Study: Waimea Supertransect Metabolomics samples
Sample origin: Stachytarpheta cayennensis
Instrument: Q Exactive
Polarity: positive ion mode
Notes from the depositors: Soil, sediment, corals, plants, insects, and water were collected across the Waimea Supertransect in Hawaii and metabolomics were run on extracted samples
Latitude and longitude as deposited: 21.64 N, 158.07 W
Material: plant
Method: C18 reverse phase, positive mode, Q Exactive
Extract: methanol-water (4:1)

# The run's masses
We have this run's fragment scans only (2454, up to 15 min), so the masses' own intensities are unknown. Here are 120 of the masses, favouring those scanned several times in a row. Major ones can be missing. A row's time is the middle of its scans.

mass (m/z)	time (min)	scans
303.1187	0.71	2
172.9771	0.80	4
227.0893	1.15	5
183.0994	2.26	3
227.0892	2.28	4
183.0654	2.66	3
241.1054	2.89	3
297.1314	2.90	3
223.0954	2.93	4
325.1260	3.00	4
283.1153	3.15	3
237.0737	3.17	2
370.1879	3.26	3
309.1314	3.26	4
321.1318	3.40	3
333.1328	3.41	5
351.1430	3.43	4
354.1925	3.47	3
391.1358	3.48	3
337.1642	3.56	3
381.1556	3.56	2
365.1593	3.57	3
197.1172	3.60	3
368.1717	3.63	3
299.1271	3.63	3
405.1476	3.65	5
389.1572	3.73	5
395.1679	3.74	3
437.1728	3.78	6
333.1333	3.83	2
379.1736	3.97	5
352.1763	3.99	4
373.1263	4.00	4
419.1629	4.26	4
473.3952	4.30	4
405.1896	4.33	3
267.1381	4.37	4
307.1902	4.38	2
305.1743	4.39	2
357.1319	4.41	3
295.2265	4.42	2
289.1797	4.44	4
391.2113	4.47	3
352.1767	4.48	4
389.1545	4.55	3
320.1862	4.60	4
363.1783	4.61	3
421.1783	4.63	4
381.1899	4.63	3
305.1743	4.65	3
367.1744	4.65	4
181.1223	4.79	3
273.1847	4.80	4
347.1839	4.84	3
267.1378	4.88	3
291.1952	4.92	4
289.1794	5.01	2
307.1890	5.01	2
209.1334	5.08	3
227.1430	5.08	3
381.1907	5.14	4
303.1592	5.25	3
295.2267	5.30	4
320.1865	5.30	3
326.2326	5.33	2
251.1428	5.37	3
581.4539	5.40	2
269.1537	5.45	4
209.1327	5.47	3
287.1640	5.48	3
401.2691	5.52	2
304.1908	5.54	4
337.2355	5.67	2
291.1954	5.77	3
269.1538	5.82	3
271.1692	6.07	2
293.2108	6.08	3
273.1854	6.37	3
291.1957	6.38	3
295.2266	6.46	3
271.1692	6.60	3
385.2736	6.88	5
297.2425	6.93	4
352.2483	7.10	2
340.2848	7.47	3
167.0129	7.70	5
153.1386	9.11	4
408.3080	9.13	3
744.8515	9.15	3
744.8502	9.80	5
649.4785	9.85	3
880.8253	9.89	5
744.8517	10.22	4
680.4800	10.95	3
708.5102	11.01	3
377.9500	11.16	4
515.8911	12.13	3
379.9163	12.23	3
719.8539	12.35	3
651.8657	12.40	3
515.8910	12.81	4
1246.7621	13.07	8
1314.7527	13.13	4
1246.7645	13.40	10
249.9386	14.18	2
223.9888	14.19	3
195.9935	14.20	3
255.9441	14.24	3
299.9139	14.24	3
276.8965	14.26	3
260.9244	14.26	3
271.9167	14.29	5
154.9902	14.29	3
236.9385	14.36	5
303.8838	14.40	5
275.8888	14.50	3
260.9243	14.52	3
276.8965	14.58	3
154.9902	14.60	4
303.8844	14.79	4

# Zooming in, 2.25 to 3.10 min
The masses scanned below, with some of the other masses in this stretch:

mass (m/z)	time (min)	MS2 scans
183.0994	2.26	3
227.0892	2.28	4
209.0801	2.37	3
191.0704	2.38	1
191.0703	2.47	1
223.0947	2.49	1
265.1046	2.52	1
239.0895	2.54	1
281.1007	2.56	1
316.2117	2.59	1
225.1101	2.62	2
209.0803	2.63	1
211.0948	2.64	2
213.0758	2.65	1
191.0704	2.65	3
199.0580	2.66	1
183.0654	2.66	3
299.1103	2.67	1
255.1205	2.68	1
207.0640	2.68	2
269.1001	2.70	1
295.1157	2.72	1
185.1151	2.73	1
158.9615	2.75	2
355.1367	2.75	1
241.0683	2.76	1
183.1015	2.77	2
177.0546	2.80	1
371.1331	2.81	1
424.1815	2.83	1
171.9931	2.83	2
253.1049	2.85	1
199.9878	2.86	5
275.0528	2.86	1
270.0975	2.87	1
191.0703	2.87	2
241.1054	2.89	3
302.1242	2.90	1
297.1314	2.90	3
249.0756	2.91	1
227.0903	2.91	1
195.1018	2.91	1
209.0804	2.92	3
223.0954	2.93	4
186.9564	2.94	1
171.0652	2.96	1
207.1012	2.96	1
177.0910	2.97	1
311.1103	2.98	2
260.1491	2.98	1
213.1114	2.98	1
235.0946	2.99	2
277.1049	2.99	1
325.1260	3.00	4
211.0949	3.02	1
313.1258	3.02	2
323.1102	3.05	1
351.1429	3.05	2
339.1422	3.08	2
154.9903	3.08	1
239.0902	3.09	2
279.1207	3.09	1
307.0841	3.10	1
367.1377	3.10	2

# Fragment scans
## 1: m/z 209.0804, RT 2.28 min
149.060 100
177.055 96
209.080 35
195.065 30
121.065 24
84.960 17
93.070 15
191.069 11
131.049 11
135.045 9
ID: Composition C11H13O4+; not identified further. (p = 1.00).
Peaks: 209.080 C11H13O4+ (precursor); 195.065 C10H11O4+ (CH2 lost); 177.055 C10H9O3+ (CH4O lost); 149.060 C9H9O2+ (C2H4O2 lost); 135.045 C8H7O2+ (C3H6O2 lost); 131.049 C9H7O+ (C2H6O3 lost); 121.065 C8H9O+ (C3H4O3 lost); 93.070 C7H9+ (C4H4O4 lost)

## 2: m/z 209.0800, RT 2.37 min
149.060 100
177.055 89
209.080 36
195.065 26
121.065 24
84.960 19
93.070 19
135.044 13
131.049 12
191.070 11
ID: Composition C11H13O4+; not identified further. (p = 1.00).
Peaks: 209.080 C11H13O4+ (precursor); 195.065 C10H11O4+ (CH2 lost); 191.070 C11H11O3+ (H2O lost); 177.055 C10H9O3+ (CH4O lost); 149.060 C9H9O2+ (C2H4O2 lost); 135.044 C8H7O2+ (C3H6O2 lost); 131.049 C9H7O+ (C2H6O3 lost); 121.065 C8H9O+ (C3H4O3 lost); 93.070 C7H9+ (C4H4O4 lost)

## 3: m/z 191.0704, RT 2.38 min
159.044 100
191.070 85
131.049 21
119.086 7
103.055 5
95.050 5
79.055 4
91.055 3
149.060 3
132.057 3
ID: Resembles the [M+H-H2O]+ spectrum of Sinapyl alcohol (COc1cc(C=CCO)cc(OC)c1O, m/z 193.0859); the precursor differs by -H2. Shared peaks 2, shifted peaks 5. That gives C11H11O3+. The link is tentative.
Peaks: 191.070 C11H11O3+ (precursor); 159.044 C10H7O2+ (CH4O lost); 149.060 C9H9O2+ (C2H2O lost); 131.049 C9H7O+ (C2H4O2 lost); 119.086 C9H11+ (C2O3 lost); 103.055 C8H7+ (C3H4O3 lost); 95.050 C6H7O+ (C5H4O2 lost); 91.055 C7H7+ (C4H4O3 lost); 79.055 C6H7+ (C5H4O3 lost)

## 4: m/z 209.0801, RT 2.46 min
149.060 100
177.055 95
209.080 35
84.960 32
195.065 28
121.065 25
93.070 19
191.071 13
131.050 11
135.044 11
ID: Composition C11H13O4+; not identified further. (p = 1.00).
Peaks: 209.080 C11H13O4+ (precursor); 195.065 C10H11O4+ (CH2 lost); 191.071 C11H11O3+ (H2O lost); 177.055 C10H9O3+ (CH4O lost); 149.060 C9H9O2+ (C2H4O2 lost); 135.044 C8H7O2+ (C3H6O2 lost); 131.050 C9H7O+ (C2H6O3 lost); 121.065 C8H9O+ (C3H4O3 lost); 93.070 C7H9+ (C4H4O4 lost)

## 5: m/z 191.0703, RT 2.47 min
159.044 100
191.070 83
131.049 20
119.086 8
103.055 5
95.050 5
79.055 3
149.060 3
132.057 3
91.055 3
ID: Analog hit: Sinapyl alcohol | COc1cc(C=CCO)cc(OC)c1O | [M+H-H2O]+ | delta -2.0157 | -H2. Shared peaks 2, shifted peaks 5. That gives C11H11O3+. Treat the relationship as a lead only.
Peaks: 191.070 C11H11O3+ (precursor); 159.044 C10H7O2+ (CH4O lost); 149.060 C9H9O2+ (C2H2O lost); 131.049 C9H7O+ (C2H4O2 lost); 119.086 C9H11+ (C2O3 lost); 103.055 C8H7+ (C3H4O3 lost); 95.050 C6H7O+ (C5H4O2 lost); 91.055 C7H7+ (C4H4O3 lost); 79.055 C6H7+ (C5H4O3 lost)

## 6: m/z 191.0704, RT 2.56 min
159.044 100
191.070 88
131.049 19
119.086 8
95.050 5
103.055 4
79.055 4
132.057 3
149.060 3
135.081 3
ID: Composition C11H11O3+; not identified further. (p = 1.00).
Peaks: 191.070 C11H11O3+ (precursor); 159.044 C10H7O2+ (CH4O lost); 131.049 C9H7O+ (C2H4O2 lost); 119.086 C9H11+ (C2O3 lost); 103.055 C8H7+ (C3H4O3 lost); 95.050 C6H7O+ (C5H4O2 lost)

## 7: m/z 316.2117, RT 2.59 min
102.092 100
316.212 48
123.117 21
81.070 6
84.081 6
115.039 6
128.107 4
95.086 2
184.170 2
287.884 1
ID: Likely formula C16H29NO5 ([M+H]+, ion C16H30NO5+). (p = 0.91). Likely class: Fatty Acyls.
Ranked candidates for C16H29NO5 [M+H]+: COC(=O)CCC(=O)OCCN1C(C)(C)CC(O)CC1(C)C: 11%; CC1(C)CC(OC(=O)CCCC(=O)O)CC(C)(C)N1CCO (in silico): 3%; COC(=O)CCC(=O)OC1CC(C)(C)N(CCO)C(C)(C)C1 (in silico): 3%; other: 83%
Peaks: 316.212 C16H30NO5+ (precursor); 123.117 C9H15+ (C7H15NO5 lost); 115.039 C5H7O3+; 102.092 C5H12NO+; 84.081 C5H10N+; 81.070 C6H9+

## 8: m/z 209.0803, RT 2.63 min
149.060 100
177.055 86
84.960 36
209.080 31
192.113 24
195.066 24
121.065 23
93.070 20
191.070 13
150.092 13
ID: Composition C11H13O4+; not identified further. (p = 1.00).
Peaks: 209.080 C11H13O4+ (precursor); 195.066 C10H11O4+ (CH2 lost); 191.070 C11H11O3+ (H2O lost); 177.055 C10H9O3+ (CH4O lost); 149.060 C9H9O2+ (C2H4O2 lost); 121.065 C8H9O+ (C3H4O3 lost); 93.070 C7H9+ (C4H4O4 lost)

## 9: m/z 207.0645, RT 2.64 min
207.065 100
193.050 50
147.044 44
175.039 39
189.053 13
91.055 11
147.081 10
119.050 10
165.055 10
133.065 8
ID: Composition C11H11O4+; not identified further. (p = 1.00).
Peaks: 207.065 C11H11O4+ (precursor); 193.050 C10H9O4+ (CH2 lost); 175.039 C10H7O3+ (CH4O lost); 165.055 C9H9O3+ (C2H2O lost); 147.044 C9H7O2+ (C2H4O2 lost); 133.065 C9H9O+ (C2H2O3 lost); 119.050 C8H7O+ (C3H4O3 lost); 91.055 C7H7+ (C4H4O4 lost)

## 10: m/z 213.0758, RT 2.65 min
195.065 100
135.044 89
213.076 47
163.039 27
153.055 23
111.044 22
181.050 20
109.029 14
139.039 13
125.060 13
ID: Composition C10H13O5+; not identified further. (p = 1.00).
Peaks: 213.076 C10H13O5+ (precursor); 195.065 C10H11O4+ (H2O lost); 181.050 C9H9O4+ (CH4O lost); 163.039 C9H7O3+; 153.055 C8H9O3+ (C2H4O2 lost); 139.039 C7H7O3+ (C3H6O2 lost); 135.044 C8H7O2+ (C2H6O3 lost); 125.060 C7H9O2+ (C3H4O3 lost); 111.044 C6H7O2+ (C4H6O3 lost); 109.029 C6H5O2+ (C4H8O3 lost)

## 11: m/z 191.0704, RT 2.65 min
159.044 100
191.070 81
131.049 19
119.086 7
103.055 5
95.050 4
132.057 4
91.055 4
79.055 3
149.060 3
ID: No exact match. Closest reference: Sinapyl alcohol, COc1cc(C=CCO)cc(OC)c1O ([M+H-H2O]+ 193.0859), shifted by -2.0157 (-H2). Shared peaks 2, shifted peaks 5. Ion formula C11H11O3+. Treat the relationship as a lead only.
Peaks: 191.070 C11H11O3+ (precursor); 159.044 C10H7O2+ (CH4O lost); 149.060 C9H9O2+ (C2H2O lost); 131.049 C9H7O+ (C2H4O2 lost); 119.086 C9H11+ (C2O3 lost); 103.055 C8H7+ (C3H4O3 lost); 95.050 C6H7O+ (C5H4O2 lost); 91.055 C7H7+ (C4H4O3 lost); 79.055 C6H7+ (C5H4O3 lost)

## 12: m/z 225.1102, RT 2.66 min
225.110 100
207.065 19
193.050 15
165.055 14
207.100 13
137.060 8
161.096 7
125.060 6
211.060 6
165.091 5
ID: Tentative composition C10H18NaO4+. This spectrum alone may not be enough to confirm it. (p = 0.74).
Peaks: 225.110 C10H18NaO4+ (precursor); 207.100 C10H16NaO3+ (H2O lost); 165.091 C10H13O2+; 137.060 C8H9O2+; 125.060 C7H9O2+

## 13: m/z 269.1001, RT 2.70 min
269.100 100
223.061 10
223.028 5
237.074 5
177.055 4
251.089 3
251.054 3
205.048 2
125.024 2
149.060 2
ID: Tentative composition C11H18NaO6+. This ion alone may not settle the call. (p = 0.76).
Peaks: 269.100 C11H18NaO6+ (precursor); 251.089 C11H16NaO5+ (H2O lost); 237.074 C10H14NaO5+ (CH4O lost); 177.055 C10H9O3+; 149.060 C9H9O2+; 125.024 C6H5O3+

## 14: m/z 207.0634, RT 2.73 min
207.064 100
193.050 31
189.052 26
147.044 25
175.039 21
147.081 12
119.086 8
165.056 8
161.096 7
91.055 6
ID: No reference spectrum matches. No confident formula. Losses from the precursor: H2O to 189.052. Small ions: 119.086 C9H11+, 91.055 C7H7+. Often a marker: 91.055 (benzyl or tropylium); isomers are possible.

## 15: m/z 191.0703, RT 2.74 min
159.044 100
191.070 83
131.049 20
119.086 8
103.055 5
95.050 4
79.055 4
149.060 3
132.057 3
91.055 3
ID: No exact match. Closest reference: Sinapyl alcohol, COc1cc(C=CCO)cc(OC)c1O ([M+H-H2O]+ 193.0859), shifted by -2.0157 (-H2). (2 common, 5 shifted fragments) Ion formula C11H11O3+. The link is tentative.
Peaks: 191.070 C11H11O3+ (precursor); 159.044 C10H7O2+ (CH4O lost); 149.060 C9H9O2+ (C2H2O lost); 131.049 C9H7O+ (C2H4O2 lost); 119.086 C9H11+ (C2O3 lost); 103.055 C8H7+ (C3H4O3 lost); 95.050 C6H7O+ (C5H4O2 lost); 91.055 C7H7+ (C4H4O3 lost); 79.055 C6H7+ (C5H4O3 lost)

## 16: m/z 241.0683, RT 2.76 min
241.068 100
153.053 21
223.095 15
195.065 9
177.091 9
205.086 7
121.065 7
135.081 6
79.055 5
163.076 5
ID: Likely formula C9H14O6 ([M+Na]+, ion C9H14NaO6+). (p = 0.77).
Peaks: 241.068 C9H14NaO6+ (precursor); 153.053 C6H10NaO3+ (C3H4O3 lost); 121.065 C8H9O+; 79.055 C6H7+ (C3H7NaO6 lost)

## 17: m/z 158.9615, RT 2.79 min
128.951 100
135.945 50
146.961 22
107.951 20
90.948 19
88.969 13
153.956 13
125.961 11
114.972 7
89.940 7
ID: Reads as salt cluster ion. (p = 0.80)

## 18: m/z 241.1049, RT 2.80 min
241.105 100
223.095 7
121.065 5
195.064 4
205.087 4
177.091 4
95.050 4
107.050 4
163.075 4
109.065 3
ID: Tentative composition C10H18NaO5+. This ion alone may not settle the call. (p = 0.83).
Peaks: 241.105 C10H18NaO5+ (precursor); 223.095 C10H16NaO4+ (H2O lost); 195.064 C8H12NaO4+ (C2H6O lost); 163.075 C10H11O2+; 121.065 C8H9O+; 109.065 C7H9O+; 107.050 C7H7O+; 95.050 C6H7O+

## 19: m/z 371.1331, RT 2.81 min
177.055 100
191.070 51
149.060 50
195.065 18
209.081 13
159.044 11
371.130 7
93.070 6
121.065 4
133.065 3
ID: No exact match. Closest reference: Dehydrologanin, COC(=O)C1=COC(OC2OC(CO)C(O)C(O)C2O)C2C(C)C(=O)CC12 ([M+H]+ 389.1442), shifted by -18.0106 (-H2O). (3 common, 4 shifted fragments) Ion formula C17H23O9+. Most simply water lost: an anhydro form, or an in-source dehydration ion of the same compound, position undetermined. The scaffold is a hypothesis.
Peaks: 209.081 C11H13O4+ (C6H10O5 lost); 195.065 C10H11O4+ (C7H12O5 lost); 191.070 C11H11O3+ (C6H12O6 lost); 177.055 C10H9O3+ (C7H14O6 lost); 159.044 C10H7O2+; 149.060 C9H9O2+; 133.065 C9H9O+; 121.065 C8H9O+

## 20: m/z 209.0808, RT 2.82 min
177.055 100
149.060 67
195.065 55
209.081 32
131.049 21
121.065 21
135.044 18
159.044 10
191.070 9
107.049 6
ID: Composition C11H13O4+; not identified further. May be an in-source fragment. (p = 1.00).
Peaks: 209.081 C11H13O4+ (precursor); 195.065 C10H11O4+ (CH2 lost); 191.070 C11H11O3+ (H2O lost); 177.055 C10H9O3+ (CH4O lost); 159.044 C10H7O2+; 149.060 C9H9O2+ (C2H4O2 lost); 135.044 C8H7O2+ (C3H6O2 lost); 131.049 C9H7O+ (C2H6O3 lost); 121.065 C8H9O+ (C3H4O3 lost); 107.049 C7H7O+ (C4H6O3 lost)

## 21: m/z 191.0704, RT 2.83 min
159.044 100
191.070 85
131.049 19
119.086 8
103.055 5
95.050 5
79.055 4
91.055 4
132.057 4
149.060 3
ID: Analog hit: Sinapyl alcohol | COc1cc(C=CCO)cc(OC)c1O | [M+H-H2O]+ | delta -2.0157 | -H2. (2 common, 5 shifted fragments) That gives C11H11O3+. The link is tentative.
Peaks: 191.070 C11H11O3+ (precursor); 159.044 C10H7O2+ (CH4O lost); 149.060 C9H9O2+ (C2H2O lost); 131.049 C9H7O+ (C2H4O2 lost); 119.086 C9H11+ (C2O3 lost); 103.055 C8H7+ (C3H4O3 lost); 95.050 C6H7O+ (C5H4O2 lost); 91.055 C7H7+ (C4H4O3 lost); 79.055 C6H7+ (C5H4O3 lost)

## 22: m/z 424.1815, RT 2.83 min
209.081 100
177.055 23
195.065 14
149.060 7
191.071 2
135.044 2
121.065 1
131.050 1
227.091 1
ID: Likely formula C17H26O11 ([M+NH4]+, ion C17H30NO11+). (p = 0.99). Likely class: Prenol lipids.
Ranked candidates for C17H26O11 [M+NH4]+: Ipolamiide, COC(=O)C1=COC(OC2OC(CO)C(O)C(O)C2O)C2C(C)(O)CCC12O: 29%; 5,9-epi-penstemoside, COC(=O)C1=COC(OC2OC(CO)C(O)C(O)C2O)C2C(C)CC(O)C12O: 6%; Shanzhiside methyl ester, COC(=O)C1=COC(OC2OC(CO)C(O)C(O)C2O)C2C1C(O)CC2(C)O: 6%; other: 59%
Peaks: 209.081 C11H13O4+; 195.065 C10H11O4+; 177.055 C10H9O3+; 149.060 C9H9O2+

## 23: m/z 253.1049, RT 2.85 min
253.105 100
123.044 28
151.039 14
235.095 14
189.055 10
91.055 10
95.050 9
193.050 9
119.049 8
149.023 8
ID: Tentative composition C11H18NaO5+. This spectrum alone may not be enough to confirm it. (p = 0.54).
Peaks: 253.105 C11H18NaO5+ (precursor); 235.095 C11H16NaO4+ (H2O lost); 151.039 C8H7O3+; 123.044 C7H7O2+; 119.049 C8H7O+; 95.050 C6H7O+ (C5H11NaO4 lost); 91.055 C7H7+

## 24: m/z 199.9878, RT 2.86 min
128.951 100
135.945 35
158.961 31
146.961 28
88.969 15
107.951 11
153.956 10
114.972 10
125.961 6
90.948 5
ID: Reads as inorganic or metal-containing ion. (p = 0.80)

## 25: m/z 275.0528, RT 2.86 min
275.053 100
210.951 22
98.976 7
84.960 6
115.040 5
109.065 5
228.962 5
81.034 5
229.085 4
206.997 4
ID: Tentative composition C12H12NaO6+. This ion alone may not settle the call.

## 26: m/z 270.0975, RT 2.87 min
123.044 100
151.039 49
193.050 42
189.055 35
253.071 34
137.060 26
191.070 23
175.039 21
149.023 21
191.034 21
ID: Likely formula C12H12O6 ([M+NH4]+, ion C12H16NO6+). (p = 0.92).
Peaks: 253.071 C12H13O6+ (NH3 lost); 193.050 C10H9O4+ (C2H7NO2 lost); 191.070 C11H11O3+ (CH5NO3 lost); 191.034 C10H7O4+; 189.055 C11H9O3+; 175.039 C10H7O3+; 151.039 C8H7O3+ (C4H9NO3 lost); 149.023 C8H5O3+ (C4H11NO3 lost); 137.060 C8H9O2+ (C4H7NO4 lost); 123.044 C7H7O2+ (C5H9NO4 lost)

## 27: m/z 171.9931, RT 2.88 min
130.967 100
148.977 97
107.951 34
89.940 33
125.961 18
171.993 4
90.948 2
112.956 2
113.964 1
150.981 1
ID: Reads as inorganic or metal-containing ion. (p = 0.80)

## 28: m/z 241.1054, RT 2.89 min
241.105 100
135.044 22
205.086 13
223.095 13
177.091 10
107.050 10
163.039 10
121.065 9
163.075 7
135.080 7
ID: Tentative composition C10H18NaO5+. This ion alone may not settle the call. (p = 0.78).
Peaks: 241.105 C10H18NaO5+ (precursor); 223.095 C10H16NaO4+ (H2O lost); 163.075 C10H11O2+; 135.080 C9H11O+; 135.044 C8H7O2+; 121.065 C8H9O+; 107.050 C7H7O+

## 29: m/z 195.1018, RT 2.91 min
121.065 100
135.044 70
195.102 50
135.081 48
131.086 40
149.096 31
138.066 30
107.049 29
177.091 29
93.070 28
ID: Composition C11H15O3+; not identified further. (p = 0.99).
Peaks: 195.102 C11H15O3+ (precursor); 177.091 C11H13O2+ (H2O lost); 149.096 C10H13O+ (CH2O2 lost); 135.081 C9H11O+ (C2H4O2 lost); 135.044 C8H7O2+ (C3H8O lost); 131.086 C10H11+ (CH2O2 + H2O lost); 121.065 C8H9O+ (C3H6O2 lost); 107.049 C7H7O+ (C4H8O2 lost); 93.070 C7H9+ (C4H6O3 lost)

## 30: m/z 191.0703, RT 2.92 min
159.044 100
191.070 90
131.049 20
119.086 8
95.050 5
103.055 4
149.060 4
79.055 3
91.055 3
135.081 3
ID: Composition C11H11O3+; not identified further. (p = 1.00).
Peaks: 191.070 C11H11O3+ (precursor); 159.044 C10H7O2+ (CH4O lost); 131.049 C9H7O+ (C2H4O2 lost); 119.086 C9H11+ (C2O3 lost); 103.055 C8H7+ (C3H4O3 lost); 95.050 C6H7O+ (C5H4O2 lost)

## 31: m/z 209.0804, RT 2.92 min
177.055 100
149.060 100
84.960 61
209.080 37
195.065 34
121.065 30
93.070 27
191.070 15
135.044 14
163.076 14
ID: Composition C11H13O4+; not identified further. (p = 1.00).
Peaks: 209.080 C11H13O4+ (precursor); 195.065 C10H11O4+ (CH2 lost); 191.070 C11H11O3+ (H2O lost); 177.055 C10H9O3+ (CH4O lost); 163.076 C10H11O2+ (CH2O2 lost); 149.060 C9H9O2+ (C2H4O2 lost); 135.044 C8H7O2+ (C3H6O2 lost); 121.065 C8H9O+ (C3H4O3 lost); 93.070 C7H9+ (C4H4O4 lost)

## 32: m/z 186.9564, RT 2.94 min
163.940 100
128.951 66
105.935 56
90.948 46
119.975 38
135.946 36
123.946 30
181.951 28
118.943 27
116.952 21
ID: Reads as inorganic or metal-containing ion. (p = 0.80)

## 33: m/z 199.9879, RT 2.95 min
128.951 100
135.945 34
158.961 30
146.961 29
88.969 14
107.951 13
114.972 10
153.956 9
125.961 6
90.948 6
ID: Reads as inorganic or metal-containing ion. (p = 0.80)

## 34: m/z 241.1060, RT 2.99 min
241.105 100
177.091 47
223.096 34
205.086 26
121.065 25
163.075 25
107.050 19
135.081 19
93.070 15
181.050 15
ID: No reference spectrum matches. No confident formula. Losses from the precursor: H2O to 223.096, 2 H2O to 205.086, CH2O2 + H2O to 177.091. Small ions: 135.081 C9H11O+, 121.065 C8H9O+, 107.050 C7H7O+, 93.070 C7H9+.

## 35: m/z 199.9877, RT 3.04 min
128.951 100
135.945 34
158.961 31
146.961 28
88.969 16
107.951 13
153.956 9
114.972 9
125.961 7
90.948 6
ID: Reads as inorganic or metal-containing ion. (p = 0.80)

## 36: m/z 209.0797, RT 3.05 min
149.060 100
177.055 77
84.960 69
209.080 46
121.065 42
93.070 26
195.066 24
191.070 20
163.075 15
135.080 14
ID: Composition C11H13O4+; not identified further. (p = 1.00).
Peaks: 209.080 C11H13O4+ (precursor); 195.066 C10H11O4+ (CH2 lost); 191.070 C11H11O3+ (H2O lost); 177.055 C10H9O3+ (CH4O lost); 163.075 C10H11O2+ (CH2O2 lost); 149.060 C9H9O2+ (C2H4O2 lost); 135.080 C9H11O+ (C2H2O3 lost); 121.065 C8H9O+ (C3H4O3 lost); 93.070 C7H9+ (C4H4O4 lost)

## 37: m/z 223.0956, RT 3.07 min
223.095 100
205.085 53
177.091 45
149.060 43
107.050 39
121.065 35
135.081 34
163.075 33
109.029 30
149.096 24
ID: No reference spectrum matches. No confident formula. Losses from the precursor: H2O to 205.085, CH2O2 to 177.091, C2H4O2 to 163.075, C2H2O3 to 149.096. Small ions: 149.096 C10H13O+, 135.081 C9H11O+, 121.065 C8H9O+, 109.029 C6H5O2+, 107.050 C7H7O+.

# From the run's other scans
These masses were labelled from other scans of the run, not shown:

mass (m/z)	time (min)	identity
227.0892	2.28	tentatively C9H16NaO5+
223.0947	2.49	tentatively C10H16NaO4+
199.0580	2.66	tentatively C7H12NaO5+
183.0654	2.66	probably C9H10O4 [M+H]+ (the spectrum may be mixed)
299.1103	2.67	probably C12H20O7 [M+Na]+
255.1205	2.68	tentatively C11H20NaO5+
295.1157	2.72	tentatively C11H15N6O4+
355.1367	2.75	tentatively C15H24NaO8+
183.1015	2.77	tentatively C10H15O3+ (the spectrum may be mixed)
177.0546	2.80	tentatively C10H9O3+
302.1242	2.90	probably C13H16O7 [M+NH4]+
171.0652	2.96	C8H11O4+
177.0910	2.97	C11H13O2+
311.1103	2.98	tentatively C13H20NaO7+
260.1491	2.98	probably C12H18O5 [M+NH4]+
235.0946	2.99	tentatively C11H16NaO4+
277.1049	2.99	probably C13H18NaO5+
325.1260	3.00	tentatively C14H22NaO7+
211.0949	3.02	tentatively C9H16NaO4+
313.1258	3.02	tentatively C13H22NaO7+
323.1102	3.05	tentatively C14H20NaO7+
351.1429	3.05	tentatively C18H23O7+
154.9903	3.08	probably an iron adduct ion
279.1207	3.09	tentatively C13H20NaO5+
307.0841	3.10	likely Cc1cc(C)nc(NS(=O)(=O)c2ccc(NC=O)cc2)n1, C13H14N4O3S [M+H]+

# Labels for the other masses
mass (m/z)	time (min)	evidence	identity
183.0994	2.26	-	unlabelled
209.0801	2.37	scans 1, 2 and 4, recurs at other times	C11H13O4+ (perhaps background, or a peak's tail)
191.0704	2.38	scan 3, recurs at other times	C11H11O3+ (perhaps background, or a peak's tail)
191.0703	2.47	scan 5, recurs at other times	C11H11O3+ (perhaps background, or a peak's tail)
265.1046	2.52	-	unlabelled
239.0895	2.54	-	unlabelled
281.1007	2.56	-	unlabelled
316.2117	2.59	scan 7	probably C16H29NO5 [M+H]+
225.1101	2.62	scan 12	tentatively C10H18NaO4+
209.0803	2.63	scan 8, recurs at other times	C11H13O4+ (perhaps background, or a peak's tail)
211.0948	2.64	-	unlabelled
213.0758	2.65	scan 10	C10H13O5+
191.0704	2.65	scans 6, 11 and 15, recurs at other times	C11H11O3+ (perhaps background, or a peak's tail)
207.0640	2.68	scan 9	C11H11O4+
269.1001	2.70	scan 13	tentatively C11H18NaO6+
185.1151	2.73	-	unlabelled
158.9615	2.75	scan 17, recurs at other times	probably a salt cluster ion (perhaps background, or a peak's tail)
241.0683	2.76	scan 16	probably C9H14O6 [M+Na]+
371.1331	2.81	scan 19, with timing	probably [M+H-2H2O]+ of the molecule that gives 424.1815 (C17H26O11)
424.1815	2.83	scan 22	probably C17H26O11 [M+NH4]+
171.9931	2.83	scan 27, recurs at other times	probably an inorganic or metal-containing ion (perhaps background, or a peak's tail)
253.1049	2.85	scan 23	tentatively C11H18NaO5+
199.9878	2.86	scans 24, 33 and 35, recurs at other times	probably an inorganic or metal-containing ion (perhaps background, or a peak's tail)
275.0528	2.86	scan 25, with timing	probably [M+Na]+ of the molecule that gives 270.0975 (C12H12O6)
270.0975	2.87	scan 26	probably C12H12O6 [M+NH4]+
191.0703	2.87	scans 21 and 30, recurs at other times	C11H11O3+ (perhaps background, or a peak's tail)
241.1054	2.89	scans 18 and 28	tentatively C10H18NaO5+
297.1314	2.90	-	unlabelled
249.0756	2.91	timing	probably [M+H-2H2O]+ of the molecule that gives 302.1242 (C13H16O7)
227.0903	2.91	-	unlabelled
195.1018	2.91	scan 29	C11H15O3+
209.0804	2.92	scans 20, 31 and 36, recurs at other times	C11H13O4+ (perhaps background, or a peak's tail)
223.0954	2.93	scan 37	unlabelled
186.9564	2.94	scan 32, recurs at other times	probably an inorganic or metal-containing ion (perhaps background, or a peak's tail)
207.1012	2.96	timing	probably [M+H-2H2O]+ of the molecule that gives 260.1491 (C12H18O5)
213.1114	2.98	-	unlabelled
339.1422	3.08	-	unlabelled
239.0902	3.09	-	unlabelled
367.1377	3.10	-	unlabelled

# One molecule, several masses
- At 2.83 min, 2 masses probably come from one molecule, C17H26O11: 424.1815 [M+NH4]+ and 371.1331 [M+H-2H2O]+.
- At 2.87 min, 2 masses probably come from one molecule, C12H12O6: 270.0975 [M+NH4]+ and 275.0528 [M+Na]+.
- At 2.90 min, 2 masses probably come from one molecule, C13H16O7: 302.1242 [M+NH4]+ and 249.0756 [M+H-2H2O]+.
- At 2.98 min, 2 masses probably come from one molecule, C12H18O5: 260.1491 [M+NH4]+ and 207.1012 [M+H-2H2O]+.